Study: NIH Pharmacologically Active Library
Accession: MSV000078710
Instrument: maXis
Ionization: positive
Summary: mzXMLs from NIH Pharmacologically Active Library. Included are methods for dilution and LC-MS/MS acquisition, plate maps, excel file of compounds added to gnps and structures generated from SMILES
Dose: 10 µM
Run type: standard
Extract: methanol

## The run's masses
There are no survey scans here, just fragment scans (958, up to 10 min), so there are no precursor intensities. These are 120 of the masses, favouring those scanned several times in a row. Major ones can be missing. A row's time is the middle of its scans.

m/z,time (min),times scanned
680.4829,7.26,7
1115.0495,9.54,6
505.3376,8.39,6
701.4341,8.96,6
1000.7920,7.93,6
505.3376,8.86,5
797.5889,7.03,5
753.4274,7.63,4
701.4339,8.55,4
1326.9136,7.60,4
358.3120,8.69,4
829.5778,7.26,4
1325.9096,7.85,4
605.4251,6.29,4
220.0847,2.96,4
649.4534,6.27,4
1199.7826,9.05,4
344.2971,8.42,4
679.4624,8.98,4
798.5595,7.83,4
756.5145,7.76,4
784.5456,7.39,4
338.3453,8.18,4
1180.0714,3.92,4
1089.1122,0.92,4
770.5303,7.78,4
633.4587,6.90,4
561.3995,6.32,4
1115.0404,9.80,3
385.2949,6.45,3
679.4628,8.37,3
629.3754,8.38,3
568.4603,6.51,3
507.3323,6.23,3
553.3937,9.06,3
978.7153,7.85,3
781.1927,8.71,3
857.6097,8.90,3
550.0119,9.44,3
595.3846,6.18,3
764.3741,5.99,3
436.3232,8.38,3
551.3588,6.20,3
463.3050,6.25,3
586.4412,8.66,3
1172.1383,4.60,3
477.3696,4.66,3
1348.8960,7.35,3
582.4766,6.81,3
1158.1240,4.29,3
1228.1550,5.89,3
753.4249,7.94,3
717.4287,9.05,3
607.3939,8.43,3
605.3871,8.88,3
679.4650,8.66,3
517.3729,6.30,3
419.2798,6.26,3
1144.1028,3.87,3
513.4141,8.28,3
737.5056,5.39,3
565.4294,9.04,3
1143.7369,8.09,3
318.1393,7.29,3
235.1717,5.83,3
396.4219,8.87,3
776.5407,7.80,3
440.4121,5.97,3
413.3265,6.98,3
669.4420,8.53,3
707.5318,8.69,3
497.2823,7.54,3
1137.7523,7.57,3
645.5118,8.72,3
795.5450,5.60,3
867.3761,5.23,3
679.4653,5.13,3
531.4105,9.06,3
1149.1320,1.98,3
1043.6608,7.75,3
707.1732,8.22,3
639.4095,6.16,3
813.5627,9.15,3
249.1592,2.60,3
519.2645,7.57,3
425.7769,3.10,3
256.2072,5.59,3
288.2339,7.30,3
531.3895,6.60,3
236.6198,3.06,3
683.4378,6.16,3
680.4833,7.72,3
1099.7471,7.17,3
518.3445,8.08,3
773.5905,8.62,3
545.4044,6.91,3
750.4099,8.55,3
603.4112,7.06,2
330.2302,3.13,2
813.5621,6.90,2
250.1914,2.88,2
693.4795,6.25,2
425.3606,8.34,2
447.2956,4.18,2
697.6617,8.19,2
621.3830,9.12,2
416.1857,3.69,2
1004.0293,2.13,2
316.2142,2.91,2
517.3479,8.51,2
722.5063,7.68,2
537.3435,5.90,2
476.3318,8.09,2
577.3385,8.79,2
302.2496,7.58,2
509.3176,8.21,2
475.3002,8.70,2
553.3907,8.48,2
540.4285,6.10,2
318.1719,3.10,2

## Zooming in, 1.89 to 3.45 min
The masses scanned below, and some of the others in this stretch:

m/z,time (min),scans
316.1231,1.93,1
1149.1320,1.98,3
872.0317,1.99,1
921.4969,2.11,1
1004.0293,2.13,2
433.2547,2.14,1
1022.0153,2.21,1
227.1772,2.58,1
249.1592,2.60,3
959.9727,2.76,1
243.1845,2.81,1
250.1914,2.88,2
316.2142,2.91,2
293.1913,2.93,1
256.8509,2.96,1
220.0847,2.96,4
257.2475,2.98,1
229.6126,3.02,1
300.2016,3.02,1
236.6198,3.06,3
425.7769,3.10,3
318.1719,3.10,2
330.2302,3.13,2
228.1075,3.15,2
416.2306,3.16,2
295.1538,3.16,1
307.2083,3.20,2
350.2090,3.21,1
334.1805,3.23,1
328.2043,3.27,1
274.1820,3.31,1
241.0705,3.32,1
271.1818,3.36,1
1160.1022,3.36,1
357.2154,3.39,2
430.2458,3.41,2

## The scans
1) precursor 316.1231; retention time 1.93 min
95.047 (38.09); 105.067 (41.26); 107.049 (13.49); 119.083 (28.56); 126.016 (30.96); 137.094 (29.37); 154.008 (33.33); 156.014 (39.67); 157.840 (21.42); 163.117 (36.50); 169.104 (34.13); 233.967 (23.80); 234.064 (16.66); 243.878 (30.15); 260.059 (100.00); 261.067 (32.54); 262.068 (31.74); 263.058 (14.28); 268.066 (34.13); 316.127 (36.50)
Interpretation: Ion formula C17H19ClN3O+; adduct and structure open. A better scan would help confirm this. Some main peaks are unassigned, so the spectrum may be mixed.

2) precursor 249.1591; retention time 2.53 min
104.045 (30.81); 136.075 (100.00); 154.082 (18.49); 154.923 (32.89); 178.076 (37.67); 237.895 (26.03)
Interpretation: Tentative composition C12H22N2NaO2+. A better scan would help confirm this. (p = 0.86).
Peak formulas, by exact mass: m/z 104.045 C5H7NNa+; m/z 154.082 C6H13NNaO2+ (loss of C6H9N)

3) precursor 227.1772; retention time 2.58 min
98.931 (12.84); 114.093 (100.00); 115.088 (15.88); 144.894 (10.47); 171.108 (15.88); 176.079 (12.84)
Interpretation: Tentative composition C12H23N2O2+. A better scan would help confirm this. (p = 0.86).
Peak formulas, by exact mass: m/z 114.093 C6H12NO+; m/z 115.088 C5H11N2O+

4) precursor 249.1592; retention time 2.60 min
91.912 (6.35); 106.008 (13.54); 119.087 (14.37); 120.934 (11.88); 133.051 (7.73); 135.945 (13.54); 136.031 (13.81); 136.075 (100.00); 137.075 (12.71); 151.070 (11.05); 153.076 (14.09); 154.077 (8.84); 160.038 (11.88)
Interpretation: Ion formula C12H22N2NaO2+; adduct and structure open. A better scan would help confirm this. (p = 0.94).
Peak formulas, by exact mass: m/z 119.087 C9H11+; m/z 136.075 C8H10NO+

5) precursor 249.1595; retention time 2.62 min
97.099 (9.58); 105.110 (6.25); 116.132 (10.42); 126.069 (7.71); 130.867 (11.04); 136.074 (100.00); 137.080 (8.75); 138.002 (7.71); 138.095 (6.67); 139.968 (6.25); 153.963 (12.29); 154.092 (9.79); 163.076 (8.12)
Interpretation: Ion formula C12H22N2NaO2+; adduct and structure open. A better scan would help confirm this. (p = 0.95)

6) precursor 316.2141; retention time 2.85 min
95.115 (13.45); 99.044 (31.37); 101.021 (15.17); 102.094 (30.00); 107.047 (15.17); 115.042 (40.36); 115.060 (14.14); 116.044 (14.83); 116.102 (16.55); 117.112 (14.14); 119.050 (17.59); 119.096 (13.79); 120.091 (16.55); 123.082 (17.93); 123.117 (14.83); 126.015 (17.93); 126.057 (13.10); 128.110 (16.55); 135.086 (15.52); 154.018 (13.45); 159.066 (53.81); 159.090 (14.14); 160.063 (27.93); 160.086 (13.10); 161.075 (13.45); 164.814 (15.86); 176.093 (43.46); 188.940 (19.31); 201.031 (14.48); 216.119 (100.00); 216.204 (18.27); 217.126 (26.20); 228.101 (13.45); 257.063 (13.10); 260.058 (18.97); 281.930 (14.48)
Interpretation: Tentative composition C16H30NO5+. A better scan would help confirm this. Some main peaks are unassigned, so the spectrum may be mixed.

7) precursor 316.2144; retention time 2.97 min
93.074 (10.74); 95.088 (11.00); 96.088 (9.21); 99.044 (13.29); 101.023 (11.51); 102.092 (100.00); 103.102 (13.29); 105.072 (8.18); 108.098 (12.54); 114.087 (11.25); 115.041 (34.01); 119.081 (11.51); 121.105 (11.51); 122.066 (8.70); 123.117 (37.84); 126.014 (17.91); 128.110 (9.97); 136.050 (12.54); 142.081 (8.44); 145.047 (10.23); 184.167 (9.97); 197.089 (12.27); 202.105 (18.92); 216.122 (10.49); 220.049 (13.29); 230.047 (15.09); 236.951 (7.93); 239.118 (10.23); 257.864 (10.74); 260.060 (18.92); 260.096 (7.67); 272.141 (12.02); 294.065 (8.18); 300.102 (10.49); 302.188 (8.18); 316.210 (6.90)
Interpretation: Tentative composition C16H30NO5+. A better scan would help confirm this. (p = 0.78).
Peak formulas, by exact mass: m/z 99.044 C5H7O2+; m/z 101.023 C4H5O3+; m/z 102.092 C5H12NO+; m/z 123.117 C9H15+; m/z 145.047 C6H9O4+; m/z 184.167 C11H22NO+; m/z 202.105 C9H16NO4+; m/z 216.122 C10H18NO4+; m/z 316.210 C16H30NO5+ precursor
Possible structures (probability): 10% COC(=O)CCC(=O)OCCN1C(C)(C)CC(O)CC1(C)C as [M+H]+; 5% CCC=CC[N+](C)(CCOC)CCOC(=O)CCC(=O)OC as [M]+; 3% COC(=O)CCC(=O)OCCN1C(C)(C)CCC(O)C1(C)C as [M+H]+; 82% other

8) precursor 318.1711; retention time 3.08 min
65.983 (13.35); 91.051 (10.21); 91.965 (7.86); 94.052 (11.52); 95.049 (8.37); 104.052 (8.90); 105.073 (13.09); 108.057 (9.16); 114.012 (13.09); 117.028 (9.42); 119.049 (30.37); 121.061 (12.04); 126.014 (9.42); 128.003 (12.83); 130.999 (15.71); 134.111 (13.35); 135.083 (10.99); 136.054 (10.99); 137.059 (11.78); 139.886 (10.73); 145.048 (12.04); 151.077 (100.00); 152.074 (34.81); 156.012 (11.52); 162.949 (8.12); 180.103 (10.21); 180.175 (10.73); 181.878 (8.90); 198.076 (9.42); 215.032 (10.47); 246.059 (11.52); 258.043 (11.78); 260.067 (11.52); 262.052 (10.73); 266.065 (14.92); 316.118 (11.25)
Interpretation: Tentative composition C18H24NO4+. Some main peaks are unassigned, so the spectrum may be mixed.

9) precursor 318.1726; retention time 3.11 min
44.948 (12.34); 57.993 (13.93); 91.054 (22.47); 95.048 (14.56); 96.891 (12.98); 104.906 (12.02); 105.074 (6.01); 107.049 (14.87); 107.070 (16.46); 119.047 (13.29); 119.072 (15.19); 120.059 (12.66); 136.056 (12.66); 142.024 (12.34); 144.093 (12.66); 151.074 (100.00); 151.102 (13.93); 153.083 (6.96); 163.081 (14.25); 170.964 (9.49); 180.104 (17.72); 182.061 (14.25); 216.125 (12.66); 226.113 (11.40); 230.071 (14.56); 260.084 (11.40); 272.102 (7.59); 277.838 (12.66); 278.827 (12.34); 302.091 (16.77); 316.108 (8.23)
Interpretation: Tentative composition C18H24NO4+. (p = 0.82).
Peak formulas, by exact mass: m/z 57.993 CNO2+; m/z 91.054 C7H7+; m/z 95.048 C6H7O+; m/z 107.049 C7H7O+; m/z 107.070 C4H11O3+; m/z 119.047 C8H7O+; m/z 151.074 C9H11O2+; m/z 216.125 C10H18NO4+

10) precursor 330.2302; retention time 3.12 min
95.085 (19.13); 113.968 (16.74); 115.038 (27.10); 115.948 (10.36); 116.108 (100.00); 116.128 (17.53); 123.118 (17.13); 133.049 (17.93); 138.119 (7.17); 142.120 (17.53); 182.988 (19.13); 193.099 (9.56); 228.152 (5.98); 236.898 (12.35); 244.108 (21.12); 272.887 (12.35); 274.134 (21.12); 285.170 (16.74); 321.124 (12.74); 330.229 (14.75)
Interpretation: C17H32NO5+; most likely C17H31NO5 as [M+H]+. No structure assigned. A better scan would help confirm this. (p = 0.80).
Peak formulas, by exact mass: m/z 95.085 C7H11+; m/z 115.038 C5H7O3+; m/z 116.108 C6H14NO+; m/z 123.118 C9H15+; m/z 133.049 C5H9O4+; m/z 285.170 C15H25O5+ (loss of C2H7N); m/z 330.229 C17H32NO5+ precursor

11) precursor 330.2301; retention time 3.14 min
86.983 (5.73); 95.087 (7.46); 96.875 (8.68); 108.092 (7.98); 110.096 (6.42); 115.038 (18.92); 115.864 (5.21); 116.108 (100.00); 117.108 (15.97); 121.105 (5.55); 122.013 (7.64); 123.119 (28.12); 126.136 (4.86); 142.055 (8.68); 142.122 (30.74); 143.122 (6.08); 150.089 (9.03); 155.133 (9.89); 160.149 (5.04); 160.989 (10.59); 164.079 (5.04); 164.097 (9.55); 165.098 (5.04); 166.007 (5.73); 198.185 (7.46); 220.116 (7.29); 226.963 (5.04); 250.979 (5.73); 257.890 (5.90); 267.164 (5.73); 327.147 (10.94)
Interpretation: C17H32NO5+; most likely C17H31NO5 as [M+H]+. No structure assigned. A better scan would help confirm this. (p = 0.81).
Peak formulas, by exact mass: m/z 110.096 C7H12N+; m/z 115.038 C5H7O3+; m/z 116.108 C6H14NO+; m/z 142.122 C8H16NO+; m/z 198.185 C12H24NO+; m/z 220.116 C9H18NO5+

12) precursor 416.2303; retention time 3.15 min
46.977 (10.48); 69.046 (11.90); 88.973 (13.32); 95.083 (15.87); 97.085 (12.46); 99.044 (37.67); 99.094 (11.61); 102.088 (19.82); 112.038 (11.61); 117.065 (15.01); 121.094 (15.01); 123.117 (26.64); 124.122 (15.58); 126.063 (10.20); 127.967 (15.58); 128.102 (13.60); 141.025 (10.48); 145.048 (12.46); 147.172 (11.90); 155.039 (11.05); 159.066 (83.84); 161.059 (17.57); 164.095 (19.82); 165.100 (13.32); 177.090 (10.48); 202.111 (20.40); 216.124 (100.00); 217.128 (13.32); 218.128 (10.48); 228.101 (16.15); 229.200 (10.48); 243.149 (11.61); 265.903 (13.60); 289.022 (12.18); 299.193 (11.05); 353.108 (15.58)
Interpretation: C20H34NO8+; most likely C20H33NO8 as [M+H]+. No structure assigned. A better scan would help confirm this. (p = 0.88).
Peak formulas, by exact mass: m/z 99.044 C5H7O2+; m/z 112.038 C5H6NO2+; m/z 123.117 C9H15+; m/z 145.048 C6H9O4+; m/z 159.066 C7H11O4+; m/z 161.059 C10H9O2+; m/z 177.090 C11H13O2+; m/z 216.124 C10H18NO4+; m/z 228.101 C14H14NO2+
Possible structures for C20H33NO8 [M+H]+ (probability): 14% COC(=O)CCC(=O)OCCN1C(C)(C)CC(OC(=O)CCC(=O)O)CC1(C)C (in silico); 86% other

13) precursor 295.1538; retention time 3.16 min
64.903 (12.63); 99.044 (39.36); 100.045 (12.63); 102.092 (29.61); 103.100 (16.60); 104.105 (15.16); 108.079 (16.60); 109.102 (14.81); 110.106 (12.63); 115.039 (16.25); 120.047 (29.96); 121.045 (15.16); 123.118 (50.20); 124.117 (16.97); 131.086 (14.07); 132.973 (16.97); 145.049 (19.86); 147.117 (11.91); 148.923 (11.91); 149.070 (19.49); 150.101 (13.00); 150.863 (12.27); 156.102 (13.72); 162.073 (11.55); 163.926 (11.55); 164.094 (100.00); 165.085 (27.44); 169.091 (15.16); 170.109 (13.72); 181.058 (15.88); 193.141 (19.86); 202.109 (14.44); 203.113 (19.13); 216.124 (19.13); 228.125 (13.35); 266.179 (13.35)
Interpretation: Likely alosetron, Cc1[nH]cnc1CN1CCc2c(c3ccccc3n2C)C1=O or a close isomer (C17H18N4O, [M+H]+). A better scan would help confirm this. (p = 0.70).
Peak formulas, by exact mass: m/z 102.092 C5H12NO+; m/z 108.079 C7H10N+; m/z 109.102 C8H13+; m/z 123.118 C9H15+; m/z 131.086 C10H11+; m/z 145.049 C7H5N4+; m/z 147.117 C11H15+; m/z 149.070 C8H9N2O+; m/z 150.101 C8H12N3+
Possible structures for C17H18N4O [M+H]+ (probability): 36% alosetron, Cc1[nH]cnc1CN1CCc2c(c3ccccc3n2C)C1=O; 64% other

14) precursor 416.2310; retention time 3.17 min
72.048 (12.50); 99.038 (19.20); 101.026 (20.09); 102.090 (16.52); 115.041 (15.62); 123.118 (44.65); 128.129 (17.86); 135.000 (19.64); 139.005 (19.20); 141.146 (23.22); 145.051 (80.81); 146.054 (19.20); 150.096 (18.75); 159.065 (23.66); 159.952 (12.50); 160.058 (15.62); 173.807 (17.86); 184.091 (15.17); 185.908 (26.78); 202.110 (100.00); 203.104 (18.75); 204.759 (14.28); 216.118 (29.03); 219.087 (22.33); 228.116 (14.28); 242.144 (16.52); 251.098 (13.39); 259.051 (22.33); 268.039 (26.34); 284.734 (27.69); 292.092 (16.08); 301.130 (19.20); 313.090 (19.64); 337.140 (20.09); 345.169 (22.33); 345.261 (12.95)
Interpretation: Ion formula C20H34NO8+; adduct and structure open. A better scan would help confirm this. Some main peaks are unassigned, so the spectrum may be mixed.

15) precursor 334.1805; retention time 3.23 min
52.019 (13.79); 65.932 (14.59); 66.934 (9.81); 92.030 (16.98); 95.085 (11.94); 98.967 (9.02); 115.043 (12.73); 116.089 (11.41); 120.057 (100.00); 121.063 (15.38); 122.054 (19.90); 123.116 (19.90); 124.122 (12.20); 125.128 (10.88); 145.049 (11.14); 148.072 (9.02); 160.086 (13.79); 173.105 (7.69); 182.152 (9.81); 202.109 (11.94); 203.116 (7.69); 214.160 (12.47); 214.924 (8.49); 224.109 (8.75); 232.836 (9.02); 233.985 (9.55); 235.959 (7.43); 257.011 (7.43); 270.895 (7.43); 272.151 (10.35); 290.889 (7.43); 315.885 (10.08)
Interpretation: Tentatively Adiphenine, CCN(CC)CCOC(=O)C(c1ccccc1)c1ccccc1 or a related isomer (C20H25NO2, [M+Na]+). Another ion of the same compound would help confirm this. (p = 0.62).
Peak formulas, by exact mass: m/z 52.019 C3H2N+; m/z 95.085 C7H11+; m/z 148.072 C7H11NNaO+; m/z 214.160 C15H20N+; m/z 224.109 C15H14NO+

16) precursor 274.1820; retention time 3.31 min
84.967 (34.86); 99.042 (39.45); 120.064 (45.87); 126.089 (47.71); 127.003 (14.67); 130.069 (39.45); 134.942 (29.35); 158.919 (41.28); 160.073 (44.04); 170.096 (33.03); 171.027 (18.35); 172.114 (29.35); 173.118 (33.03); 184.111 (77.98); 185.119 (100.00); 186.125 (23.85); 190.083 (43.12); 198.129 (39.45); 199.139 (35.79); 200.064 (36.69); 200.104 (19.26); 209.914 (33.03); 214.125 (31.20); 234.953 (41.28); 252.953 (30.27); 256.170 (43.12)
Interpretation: Tentative composition C17H24NO2+. Some main peaks are unassigned, so the spectrum may be mixed.

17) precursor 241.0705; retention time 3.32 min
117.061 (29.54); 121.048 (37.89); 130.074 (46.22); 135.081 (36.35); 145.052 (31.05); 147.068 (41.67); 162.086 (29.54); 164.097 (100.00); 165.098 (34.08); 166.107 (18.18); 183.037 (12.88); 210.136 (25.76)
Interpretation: Tentative composition C10H10N4NaO2+. Another ion of the same compound would help confirm this. Some main peaks are unassigned, so the spectrum may be mixed.

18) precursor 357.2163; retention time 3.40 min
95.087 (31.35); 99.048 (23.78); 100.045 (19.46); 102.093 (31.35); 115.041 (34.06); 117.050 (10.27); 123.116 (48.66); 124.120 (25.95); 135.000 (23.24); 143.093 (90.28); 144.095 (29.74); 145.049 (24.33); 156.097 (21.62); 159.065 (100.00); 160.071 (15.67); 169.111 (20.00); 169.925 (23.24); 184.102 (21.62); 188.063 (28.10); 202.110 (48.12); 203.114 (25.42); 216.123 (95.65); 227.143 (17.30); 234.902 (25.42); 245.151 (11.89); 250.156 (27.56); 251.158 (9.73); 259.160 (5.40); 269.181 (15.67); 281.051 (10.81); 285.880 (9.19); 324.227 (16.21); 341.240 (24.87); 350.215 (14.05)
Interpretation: Reads as magnesium adduct ion (MgC17H34N2O2Cl+). (p = 0.51)

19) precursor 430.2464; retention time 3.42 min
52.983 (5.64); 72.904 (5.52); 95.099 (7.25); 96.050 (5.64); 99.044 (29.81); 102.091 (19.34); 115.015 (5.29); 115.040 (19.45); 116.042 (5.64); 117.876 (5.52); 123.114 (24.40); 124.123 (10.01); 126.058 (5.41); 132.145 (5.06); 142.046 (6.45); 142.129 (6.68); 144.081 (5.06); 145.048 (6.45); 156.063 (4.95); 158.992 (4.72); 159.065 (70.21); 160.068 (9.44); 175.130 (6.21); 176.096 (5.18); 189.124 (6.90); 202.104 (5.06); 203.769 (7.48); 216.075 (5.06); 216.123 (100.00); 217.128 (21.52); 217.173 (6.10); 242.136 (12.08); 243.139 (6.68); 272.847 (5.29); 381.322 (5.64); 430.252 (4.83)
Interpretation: [M+H]+ of C21H35NO8, probably COC(=O)CCC(=O)OCCN1C(C)(C)CC(OC(=O)CCC(=O)OC)CC1(C)C. (p = 0.75).
Peak formulas, by exact mass: m/z 99.044 C5H7O2+; m/z 102.091 C5H12NO+; m/z 115.040 C5H7O3+; m/z 144.081 C10H10N+; m/z 145.048 C6H9O4+; m/z 156.063 C7H10NO3+; m/z 158.992 C5H3O6+; m/z 159.065 C7H11O4+; m/z 216.123 C10H18NO4+; m/z 242.136 C12H20NO4+
Possible structures for C21H35NO8 [M+H]+ (probability): 75% COC(=O)CCC(=O)OCCN1C(C)(C)CC(OC(=O)CCC(=O)OC)CC1(C)C; 25% other

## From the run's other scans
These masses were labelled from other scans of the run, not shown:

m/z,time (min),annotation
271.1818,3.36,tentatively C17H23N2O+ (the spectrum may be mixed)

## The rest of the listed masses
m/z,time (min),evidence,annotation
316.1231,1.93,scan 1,probably C17H19ClN3O+ (the spectrum may be mixed)
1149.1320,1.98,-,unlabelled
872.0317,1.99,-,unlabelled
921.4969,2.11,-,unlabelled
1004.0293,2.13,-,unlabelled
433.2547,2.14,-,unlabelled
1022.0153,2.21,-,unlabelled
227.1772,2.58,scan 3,tentatively C12H23N2O2+
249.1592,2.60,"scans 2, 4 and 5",tentatively C12H22N2NaO2+
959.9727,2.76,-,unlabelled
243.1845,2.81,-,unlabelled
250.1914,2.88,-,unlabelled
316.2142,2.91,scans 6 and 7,tentatively C16H30NO5+ (the spectrum may be mixed)
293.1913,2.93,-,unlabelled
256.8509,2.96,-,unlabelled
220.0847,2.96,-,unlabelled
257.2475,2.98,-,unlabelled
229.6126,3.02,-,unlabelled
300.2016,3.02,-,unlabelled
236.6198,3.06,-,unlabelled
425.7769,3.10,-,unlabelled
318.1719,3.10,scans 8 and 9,tentatively C18H24NO4+ (the spectrum may be mixed)
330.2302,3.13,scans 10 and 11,probably C17H31NO5 [M+H]+
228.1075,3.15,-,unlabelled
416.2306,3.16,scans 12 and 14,probably C20H33NO8 [M+H]+
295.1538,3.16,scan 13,"likely alosetron or an isomer, C17H18N4O [M+H]+"
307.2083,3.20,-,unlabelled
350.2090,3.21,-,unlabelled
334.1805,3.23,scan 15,"tentatively Adiphenine or an isomer, C20H25NO2 [M+Na]+"
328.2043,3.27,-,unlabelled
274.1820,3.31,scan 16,tentatively C17H24NO2+ (the spectrum may be mixed)
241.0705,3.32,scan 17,tentatively C10H10N4NaO2+ (the spectrum may be mixed)
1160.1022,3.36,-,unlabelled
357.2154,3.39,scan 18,probably a magnesium adduct ion
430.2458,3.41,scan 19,"likely COC(=O)CCC(=O)OCCN1C(C)(C)CC(OC(=O)CCC(=O)OC)CC1(C)C, C21H35NO8 [M+H]+, usually a lab contaminant"